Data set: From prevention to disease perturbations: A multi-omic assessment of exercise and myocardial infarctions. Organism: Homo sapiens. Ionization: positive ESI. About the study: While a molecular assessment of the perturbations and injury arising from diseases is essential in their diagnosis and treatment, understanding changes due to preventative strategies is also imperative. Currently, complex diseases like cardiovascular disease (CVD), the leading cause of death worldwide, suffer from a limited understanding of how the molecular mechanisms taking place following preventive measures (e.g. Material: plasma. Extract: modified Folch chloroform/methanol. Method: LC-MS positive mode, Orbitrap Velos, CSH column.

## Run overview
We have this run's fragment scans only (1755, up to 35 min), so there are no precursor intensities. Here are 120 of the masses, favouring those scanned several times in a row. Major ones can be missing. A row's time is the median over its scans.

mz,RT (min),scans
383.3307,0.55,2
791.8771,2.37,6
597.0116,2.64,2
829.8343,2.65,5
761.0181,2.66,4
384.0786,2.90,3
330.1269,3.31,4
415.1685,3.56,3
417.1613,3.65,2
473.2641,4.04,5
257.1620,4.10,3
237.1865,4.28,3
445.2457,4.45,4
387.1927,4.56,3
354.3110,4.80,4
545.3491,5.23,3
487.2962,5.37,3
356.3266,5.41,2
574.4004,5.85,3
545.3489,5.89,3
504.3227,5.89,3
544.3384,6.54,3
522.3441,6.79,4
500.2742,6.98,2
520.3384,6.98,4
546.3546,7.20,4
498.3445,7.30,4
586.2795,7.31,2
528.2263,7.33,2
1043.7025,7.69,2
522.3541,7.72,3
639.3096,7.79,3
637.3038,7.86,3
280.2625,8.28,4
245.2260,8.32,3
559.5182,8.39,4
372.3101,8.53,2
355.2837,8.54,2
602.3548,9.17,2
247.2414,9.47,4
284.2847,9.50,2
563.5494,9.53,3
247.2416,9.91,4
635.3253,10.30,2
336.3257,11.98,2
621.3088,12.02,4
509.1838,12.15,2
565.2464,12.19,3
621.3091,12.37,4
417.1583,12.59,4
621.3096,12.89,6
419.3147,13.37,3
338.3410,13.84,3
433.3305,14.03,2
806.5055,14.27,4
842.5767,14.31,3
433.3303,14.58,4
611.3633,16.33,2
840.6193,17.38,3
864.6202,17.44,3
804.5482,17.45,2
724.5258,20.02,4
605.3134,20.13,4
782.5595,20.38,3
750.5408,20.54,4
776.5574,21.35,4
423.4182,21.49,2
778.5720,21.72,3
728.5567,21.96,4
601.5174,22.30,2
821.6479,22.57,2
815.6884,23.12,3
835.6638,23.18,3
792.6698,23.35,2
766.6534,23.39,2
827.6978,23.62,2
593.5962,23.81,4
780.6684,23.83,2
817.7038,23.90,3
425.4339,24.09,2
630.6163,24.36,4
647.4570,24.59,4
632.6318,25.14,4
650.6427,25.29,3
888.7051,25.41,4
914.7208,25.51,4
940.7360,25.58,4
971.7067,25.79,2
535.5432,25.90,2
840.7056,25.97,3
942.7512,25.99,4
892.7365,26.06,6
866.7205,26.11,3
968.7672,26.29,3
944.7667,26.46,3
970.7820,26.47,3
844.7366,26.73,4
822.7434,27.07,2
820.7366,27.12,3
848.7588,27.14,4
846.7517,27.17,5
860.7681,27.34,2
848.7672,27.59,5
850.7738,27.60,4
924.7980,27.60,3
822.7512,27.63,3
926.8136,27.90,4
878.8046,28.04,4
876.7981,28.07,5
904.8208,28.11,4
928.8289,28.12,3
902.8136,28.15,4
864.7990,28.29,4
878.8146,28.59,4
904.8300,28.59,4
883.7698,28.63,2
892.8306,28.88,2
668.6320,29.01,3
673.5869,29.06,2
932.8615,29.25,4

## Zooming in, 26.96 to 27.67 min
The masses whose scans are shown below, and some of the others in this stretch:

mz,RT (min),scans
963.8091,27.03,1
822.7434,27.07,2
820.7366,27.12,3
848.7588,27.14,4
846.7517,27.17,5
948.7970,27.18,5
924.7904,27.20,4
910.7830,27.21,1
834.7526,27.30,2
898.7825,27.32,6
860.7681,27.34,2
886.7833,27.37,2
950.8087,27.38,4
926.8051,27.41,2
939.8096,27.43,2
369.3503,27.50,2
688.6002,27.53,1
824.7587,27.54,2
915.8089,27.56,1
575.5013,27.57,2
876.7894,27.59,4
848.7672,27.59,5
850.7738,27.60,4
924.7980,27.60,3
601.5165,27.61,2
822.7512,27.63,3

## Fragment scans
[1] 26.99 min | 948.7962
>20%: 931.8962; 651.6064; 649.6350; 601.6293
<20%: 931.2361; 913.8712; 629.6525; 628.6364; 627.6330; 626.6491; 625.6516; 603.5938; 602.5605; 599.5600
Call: The ion is C61H106NO6+. Estimated probability 0.94. Class: Glycerolipids. This scan alone may not settle the call.
Peak formulas, by exact mass:
- 599.5600: C37H75O5+
- 601.6293: C42H81O+
- 627.6330: C43H81NO+•
- 628.6364: C43H82NO+
- 651.6064: C45H79O2+

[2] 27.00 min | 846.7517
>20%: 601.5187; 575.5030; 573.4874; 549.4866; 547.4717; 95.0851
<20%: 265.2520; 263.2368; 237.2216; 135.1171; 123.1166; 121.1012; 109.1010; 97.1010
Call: Level 3: TG 50:3 | C53H96O6 | [M+NH4]+.
Peak formulas, by exact mass:
- 95.0851: C7H11+
- 97.1010: C7H13+
- 109.1010: C8H13+
- 121.1012: C9H13+
- 123.1166: C9H15+
- 135.1171: C10H15+
- 237.2216: C16H29O+
- 263.2368: C18H31O+
- 265.2520: C18H33O+
- 547.4717: C35H63O4+
- 549.4866: C35H65O4+
- 573.4874: C37H65O4+
- 575.5030: C37H67O4+
- 601.5187: C39H69O4+

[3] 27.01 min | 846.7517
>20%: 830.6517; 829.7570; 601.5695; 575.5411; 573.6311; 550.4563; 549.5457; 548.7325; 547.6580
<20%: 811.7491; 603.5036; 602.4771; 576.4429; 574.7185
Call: Tentative composition C53H100NO6+.

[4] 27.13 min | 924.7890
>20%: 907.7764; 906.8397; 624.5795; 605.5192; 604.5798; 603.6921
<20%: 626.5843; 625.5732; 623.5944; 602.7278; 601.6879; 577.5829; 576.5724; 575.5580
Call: Tentative composition C59H104NO6+. The selected precursor is its M+2 isotope peak.

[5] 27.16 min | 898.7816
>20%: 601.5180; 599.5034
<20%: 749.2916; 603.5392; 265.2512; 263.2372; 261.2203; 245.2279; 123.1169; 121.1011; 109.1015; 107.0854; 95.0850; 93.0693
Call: [M+NH4]+ of TG 54:5, C57H100O6 (rule-based lipid annotation). Sum composition; the individual chains are not resolved.
Peak formulas, by exact mass:
- 93.0693: C7H9+
- 95.0850: C7H11+
- 107.0854: C8H11+
- 109.1015: C8H13+
- 121.1011: C9H13+
- 123.1169: C9H15+
- 261.2203: C18H29O+
- 263.2372: C18H31O+
- 599.5034: C39H67O4+
- 601.5180: C39H69O4+

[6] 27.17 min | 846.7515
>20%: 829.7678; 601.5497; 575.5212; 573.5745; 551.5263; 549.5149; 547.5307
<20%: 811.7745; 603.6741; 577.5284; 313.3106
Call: Tentative composition C53H100NO6+.

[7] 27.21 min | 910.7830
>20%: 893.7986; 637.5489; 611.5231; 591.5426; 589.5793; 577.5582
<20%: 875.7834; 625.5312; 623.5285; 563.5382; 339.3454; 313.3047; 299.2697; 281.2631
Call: Tentative composition C58H104NO6+.

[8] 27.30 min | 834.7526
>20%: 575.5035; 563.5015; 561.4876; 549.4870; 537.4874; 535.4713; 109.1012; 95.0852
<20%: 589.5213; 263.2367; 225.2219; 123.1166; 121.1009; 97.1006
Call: triacylglycerol; TG 49:2; C52H96O6; [M+NH4]+.
Peak formulas, by exact mass:
- 95.0852: C7H11+
- 97.1006: C7H13+
- 109.1012: C8H13+
- 121.1009: C9H13+
- 123.1166: C9H15+
- 225.2219: C15H29O+
- 263.2367: C18H31O+
- 535.4713: C34H63O4+
- 537.4874: C34H65O4+
- 549.4870: C35H65O4+
- 561.4876: C36H65O4+
- 563.5015: C36H67O4+
- 575.5035: C37H67O4+

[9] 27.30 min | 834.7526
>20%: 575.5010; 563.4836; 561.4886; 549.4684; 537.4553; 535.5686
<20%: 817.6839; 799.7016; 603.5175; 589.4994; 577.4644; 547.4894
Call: The ion is C52H100NO6+.

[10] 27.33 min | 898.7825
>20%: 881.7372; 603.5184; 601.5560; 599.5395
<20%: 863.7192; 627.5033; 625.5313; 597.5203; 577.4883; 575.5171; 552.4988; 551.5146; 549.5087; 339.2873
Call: The ion is C57H104NO6+. This scan alone may not settle the call.

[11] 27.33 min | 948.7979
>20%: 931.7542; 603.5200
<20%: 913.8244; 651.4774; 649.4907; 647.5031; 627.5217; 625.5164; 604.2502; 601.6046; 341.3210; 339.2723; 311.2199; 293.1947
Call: The ion is C61H106NO6+. Estimated probability 1.00. Class: Glycerolipids.
Peak formulas, by exact mass:
- 603.5200: C38H69NO4+•
- 627.5217: C40H69NO4+•
- 647.5031: C43H67O4+

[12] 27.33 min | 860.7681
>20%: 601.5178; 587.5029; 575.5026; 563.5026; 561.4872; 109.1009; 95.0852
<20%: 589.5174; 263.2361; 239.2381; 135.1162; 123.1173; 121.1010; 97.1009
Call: Level 3: TG 51:3 | C54H98O6 | [M+NH4]+.
Peak formulas, by exact mass:
- 95.0852: C7H11+
- 97.1009: C7H13+
- 109.1009: C8H13+
- 121.1010: C9H13+
- 123.1173: C9H15+
- 135.1162: C10H15+
- 263.2361: C18H31O+
- 561.4872: C36H65O4+
- 563.5026: C36H67O4+
- 575.5026: C37H67O4+
- 587.5029: C38H67O4+
- 589.5174: C38H69O4+
- 601.5178: C39H69O4+

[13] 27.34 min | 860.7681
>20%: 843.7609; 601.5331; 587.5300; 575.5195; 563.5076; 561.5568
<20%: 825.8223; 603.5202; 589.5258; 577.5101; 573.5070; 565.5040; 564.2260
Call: Tentative composition C54H102NO6+.

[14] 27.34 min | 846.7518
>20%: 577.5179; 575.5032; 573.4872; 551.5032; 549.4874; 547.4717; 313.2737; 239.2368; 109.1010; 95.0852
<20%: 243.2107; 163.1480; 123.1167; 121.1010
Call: [M+NH4]+ of TG 50:3, C53H96O6 (rule-based lipid annotation).
Peak formulas, by exact mass:
- 95.0852: C7H11+
- 109.1010: C8H13+
- 121.1010: C9H13+
- 123.1167: C9H15+
- 163.1480: C12H19+
- 239.2368: C16H31O+
- 243.2107: C18H27+
- 313.2737: C19H37O3+
- 547.4717: C35H63O4+
- 549.4874: C35H65O4+
- 551.5032: C35H67O4+
- 573.4872: C37H65O4+
- 575.5032: C37H67O4+
- 577.5179: C37H69O4+

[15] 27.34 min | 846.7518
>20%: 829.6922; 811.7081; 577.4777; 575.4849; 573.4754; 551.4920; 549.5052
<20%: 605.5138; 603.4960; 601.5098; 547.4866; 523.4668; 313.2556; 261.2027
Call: The ion is C53H100NO6+. This scan alone may not settle the call.

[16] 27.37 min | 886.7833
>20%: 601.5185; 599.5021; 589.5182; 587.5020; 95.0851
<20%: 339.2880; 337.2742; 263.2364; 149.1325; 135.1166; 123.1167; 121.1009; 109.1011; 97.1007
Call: triacylglycerol; TG 53:4; C56H100O6; [M+NH4]+.
Peak formulas, by exact mass:
- 95.0851: C7H11+
- 97.1007: C7H13+
- 109.1011: C8H13+
- 121.1009: C9H13+
- 123.1167: C9H15+
- 135.1166: C10H15+
- 149.1325: C11H17+
- 263.2364: C18H31O+
- 337.2742: C21H37O3+
- 339.2880: C21H39O3+
- 587.5020: C38H67O4+
- 589.5182: C38H69O4+
- 599.5021: C39H67O4+
- 601.5185: C39H69O4+

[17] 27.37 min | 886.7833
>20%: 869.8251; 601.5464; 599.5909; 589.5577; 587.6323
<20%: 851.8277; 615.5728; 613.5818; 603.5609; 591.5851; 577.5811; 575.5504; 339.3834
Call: The ion is C56H104NO6+. This scan alone may not settle the call.

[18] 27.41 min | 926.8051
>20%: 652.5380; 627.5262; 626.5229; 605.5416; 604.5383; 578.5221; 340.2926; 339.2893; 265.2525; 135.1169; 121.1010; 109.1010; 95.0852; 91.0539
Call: Tentative composition C59H106NO6+. Estimated probability 0.90. Class: Glycerolipids. The selected precursor is its M+2 isotope peak.

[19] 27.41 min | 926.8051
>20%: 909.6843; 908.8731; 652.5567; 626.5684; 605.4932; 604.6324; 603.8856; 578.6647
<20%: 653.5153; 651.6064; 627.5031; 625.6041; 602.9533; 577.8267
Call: Tentative composition C59H106NO6+. The selected precursor is its M+2 isotope peak.

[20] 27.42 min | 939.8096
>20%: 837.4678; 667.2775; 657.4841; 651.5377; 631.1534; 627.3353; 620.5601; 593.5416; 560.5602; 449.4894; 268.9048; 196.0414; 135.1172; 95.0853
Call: Tentative composition C59H107N2O6+. Another ion of the same compound would help confirm this.

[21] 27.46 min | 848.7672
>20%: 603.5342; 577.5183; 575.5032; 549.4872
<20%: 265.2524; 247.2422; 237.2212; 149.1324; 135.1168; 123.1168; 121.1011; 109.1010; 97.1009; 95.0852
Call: [M+NH4]+ of TG 50:2, C53H98O6 (rule-based lipid annotation). Only the total of carbons and double bonds is known.
Peak formulas, by exact mass:
- 95.0852: C7H11+
- 97.1009: C7H13+
- 109.1010: C8H13+
- 121.1011: C9H13+
- 123.1168: C9H15+
- 135.1168: C10H15+
- 149.1324: C11H17+
- 237.2212: C16H29O+
- 247.2422: C18H31+
- 265.2524: C18H33O+
- 549.4872: C35H65O4+
- 575.5032: C37H67O4+
- 577.5183: C37H69O4+
- 603.5342: C39H71O4+

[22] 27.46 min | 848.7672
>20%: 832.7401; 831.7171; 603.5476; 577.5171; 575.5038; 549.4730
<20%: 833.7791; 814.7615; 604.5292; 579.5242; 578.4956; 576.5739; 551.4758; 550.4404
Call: The ion is C53H102NO6+. Estimated probability 1.00. Class: Glycerolipids.
Peak formulas, by exact mass:
- 549.4730: C34H63NO4+•
- 575.5038: C37H67O4+
- 577.5171: C37H69O4+
- 832.7401: C52H98NO6+ (loss of CH4)

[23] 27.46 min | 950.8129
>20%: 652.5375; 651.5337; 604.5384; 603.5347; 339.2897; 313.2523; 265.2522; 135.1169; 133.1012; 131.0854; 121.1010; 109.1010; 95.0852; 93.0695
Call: Level 3: TG 58:7 | C61H104O6 | [M+NH4]+.
Peak formulas, by exact mass:
- 93.0695: C7H9+
- 95.0852: C7H11+
- 109.1010: C8H13+
- 121.1010: C9H13+
- 131.0854: C10H11+
- 133.1012: C10H13+
- 135.1169: C10H15+
- 265.2522: C18H33O+
- 313.2523: C22H33O+
- 339.2897: C21H39O3+
- 603.5347: C39H71O4+
- 651.5337: C43H71O4+

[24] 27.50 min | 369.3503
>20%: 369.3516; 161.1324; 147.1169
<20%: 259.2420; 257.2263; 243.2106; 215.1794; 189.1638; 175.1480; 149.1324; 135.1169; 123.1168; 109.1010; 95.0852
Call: The ion is C27H45+. Estimated probability 1.00. Class: Steroids and steroid derivatives.
Peak formulas, by exact mass:
- 95.0852: C7H11+
- 109.1010: C8H13+
- 123.1168: C9H15+
- 135.1169: C10H15+
- 147.1169: C11H15+
- 149.1324: C11H17+
- 161.1324: C12H17+
- 175.1480: C13H19+
- 189.1638: C14H21+
- 215.1794: C16H23+
- 243.2106: C18H27+
- 257.2263: C19H29+
- 259.2420: C19H31+
- 369.3516: C27H45+ precursor

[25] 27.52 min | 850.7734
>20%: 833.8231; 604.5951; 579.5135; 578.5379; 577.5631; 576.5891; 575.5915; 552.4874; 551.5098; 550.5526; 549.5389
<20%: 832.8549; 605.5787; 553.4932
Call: Tentative composition C53H102NO6+. The selected precursor is its M+2 isotope peak.

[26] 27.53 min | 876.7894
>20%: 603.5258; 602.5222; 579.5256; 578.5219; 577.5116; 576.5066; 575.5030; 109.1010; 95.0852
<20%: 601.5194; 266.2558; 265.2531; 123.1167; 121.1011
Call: The ion is C55H104NO6+. The selected precursor is its M+2 isotope peak.

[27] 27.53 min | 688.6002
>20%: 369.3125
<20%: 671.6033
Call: Tentative composition C47H78NO2+. This scan alone may not settle the call.

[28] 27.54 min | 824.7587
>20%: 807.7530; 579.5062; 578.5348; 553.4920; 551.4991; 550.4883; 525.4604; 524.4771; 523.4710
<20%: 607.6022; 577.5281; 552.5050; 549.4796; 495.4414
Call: Tentative composition C51H100NO6+. The selected precursor is its M+2 isotope peak.

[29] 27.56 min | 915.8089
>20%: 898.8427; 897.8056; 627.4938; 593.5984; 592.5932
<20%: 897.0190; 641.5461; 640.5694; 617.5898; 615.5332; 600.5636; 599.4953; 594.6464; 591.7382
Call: Tentative composition C57H107N2O6+. Another ion of the same compound would help confirm this.

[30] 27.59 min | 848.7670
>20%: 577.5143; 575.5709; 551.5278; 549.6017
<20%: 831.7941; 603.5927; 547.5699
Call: The ion is C53H102NO6+. This scan alone may not settle the call.

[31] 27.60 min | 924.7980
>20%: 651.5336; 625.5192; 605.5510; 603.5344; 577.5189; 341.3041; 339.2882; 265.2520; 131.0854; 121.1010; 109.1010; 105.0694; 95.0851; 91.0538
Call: Lipid: TG 56:6 (C59H102O6, [M+NH4]+).
Peak formulas, by exact mass:
- 91.0538: C7H7+
- 95.0851: C7H11+
- 105.0694: C8H9+
- 109.1010: C8H13+
- 121.1010: C9H13+
- 131.0854: C10H11+
- 265.2520: C18H33O+
- 339.2882: C21H39O3+
- 341.3041: C21H41O3+
- 577.5189: C37H69O4+
- 603.5344: C39H71O4+
- 605.5510: C39H73O4+
- 625.5192: C41H69O4+
- 651.5336: C43H71O4+

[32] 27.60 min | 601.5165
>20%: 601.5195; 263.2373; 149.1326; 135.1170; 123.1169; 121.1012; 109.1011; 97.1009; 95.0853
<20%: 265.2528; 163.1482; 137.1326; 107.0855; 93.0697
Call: Likely formula C39H70O5 ([M+H-H2O]+, ion C39H69O4+). Estimated probability 0.85.
Peak formulas, by exact mass:
- 93.0697: C7H9+
- 95.0853: C7H11+
- 97.1009: C7H13+
- 107.0855: C8H11+
- 109.1011: C8H13+
- 121.1012: C9H13+
- 123.1169: C9H15+
- 135.1170: C10H15+
- 137.1326: C10H17+
- 149.1326: C11H17+
- 163.1482: C12H19+
- 263.2373: C18H31O+
- 265.2528: C18H33O+
- 601.5195: C39H69O4+ precursor

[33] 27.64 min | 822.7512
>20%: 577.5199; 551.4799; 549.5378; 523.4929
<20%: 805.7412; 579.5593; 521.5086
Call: Tentative composition C51H100NO6+. This scan alone may not settle the call.

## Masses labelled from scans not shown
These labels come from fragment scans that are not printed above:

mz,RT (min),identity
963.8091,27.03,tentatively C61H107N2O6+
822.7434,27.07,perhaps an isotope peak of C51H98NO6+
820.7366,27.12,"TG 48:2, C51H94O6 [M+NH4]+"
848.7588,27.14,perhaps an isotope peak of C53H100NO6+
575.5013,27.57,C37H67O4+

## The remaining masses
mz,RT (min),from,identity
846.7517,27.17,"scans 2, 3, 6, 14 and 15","TG 50:3, C53H96O6 [M+NH4]+"
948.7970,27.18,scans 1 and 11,probably C61H106NO6+
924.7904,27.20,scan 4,perhaps an isotope peak of C59H104NO6+
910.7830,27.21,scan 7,tentatively C58H104NO6+
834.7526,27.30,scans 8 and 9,"TG 49:2, C52H96O6 [M+NH4]+"
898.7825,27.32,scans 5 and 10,"TG 54:5, C57H100O6 [M+NH4]+"
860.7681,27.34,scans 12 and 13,"TG 51:3, C54H98O6 [M+NH4]+"
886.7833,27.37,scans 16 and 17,"TG 53:4, C56H100O6 [M+NH4]+"
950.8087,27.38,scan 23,"TG 58:7, C61H104O6 [M+NH4]+"
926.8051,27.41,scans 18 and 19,perhaps an isotope peak of C59H106NO6+
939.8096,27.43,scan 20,tentatively C59H107N2O6+
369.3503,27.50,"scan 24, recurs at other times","C27H45+ (perhaps background, or a peak's tail)"
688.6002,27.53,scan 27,tentatively C47H78NO2+
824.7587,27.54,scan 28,perhaps an isotope peak of C51H100NO6+
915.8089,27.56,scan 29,tentatively C57H107N2O6+
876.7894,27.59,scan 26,perhaps an isotope peak of C55H104NO6+
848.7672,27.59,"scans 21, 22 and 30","TG 50:2, C53H98O6 [M+NH4]+"
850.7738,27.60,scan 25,perhaps an isotope peak of C53H102NO6+
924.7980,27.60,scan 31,"TG 56:6, C59H102O6 [M+NH4]+"
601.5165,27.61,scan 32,probably C39H70O5 [M+H-H2O]+
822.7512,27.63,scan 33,tentatively C51H100NO6+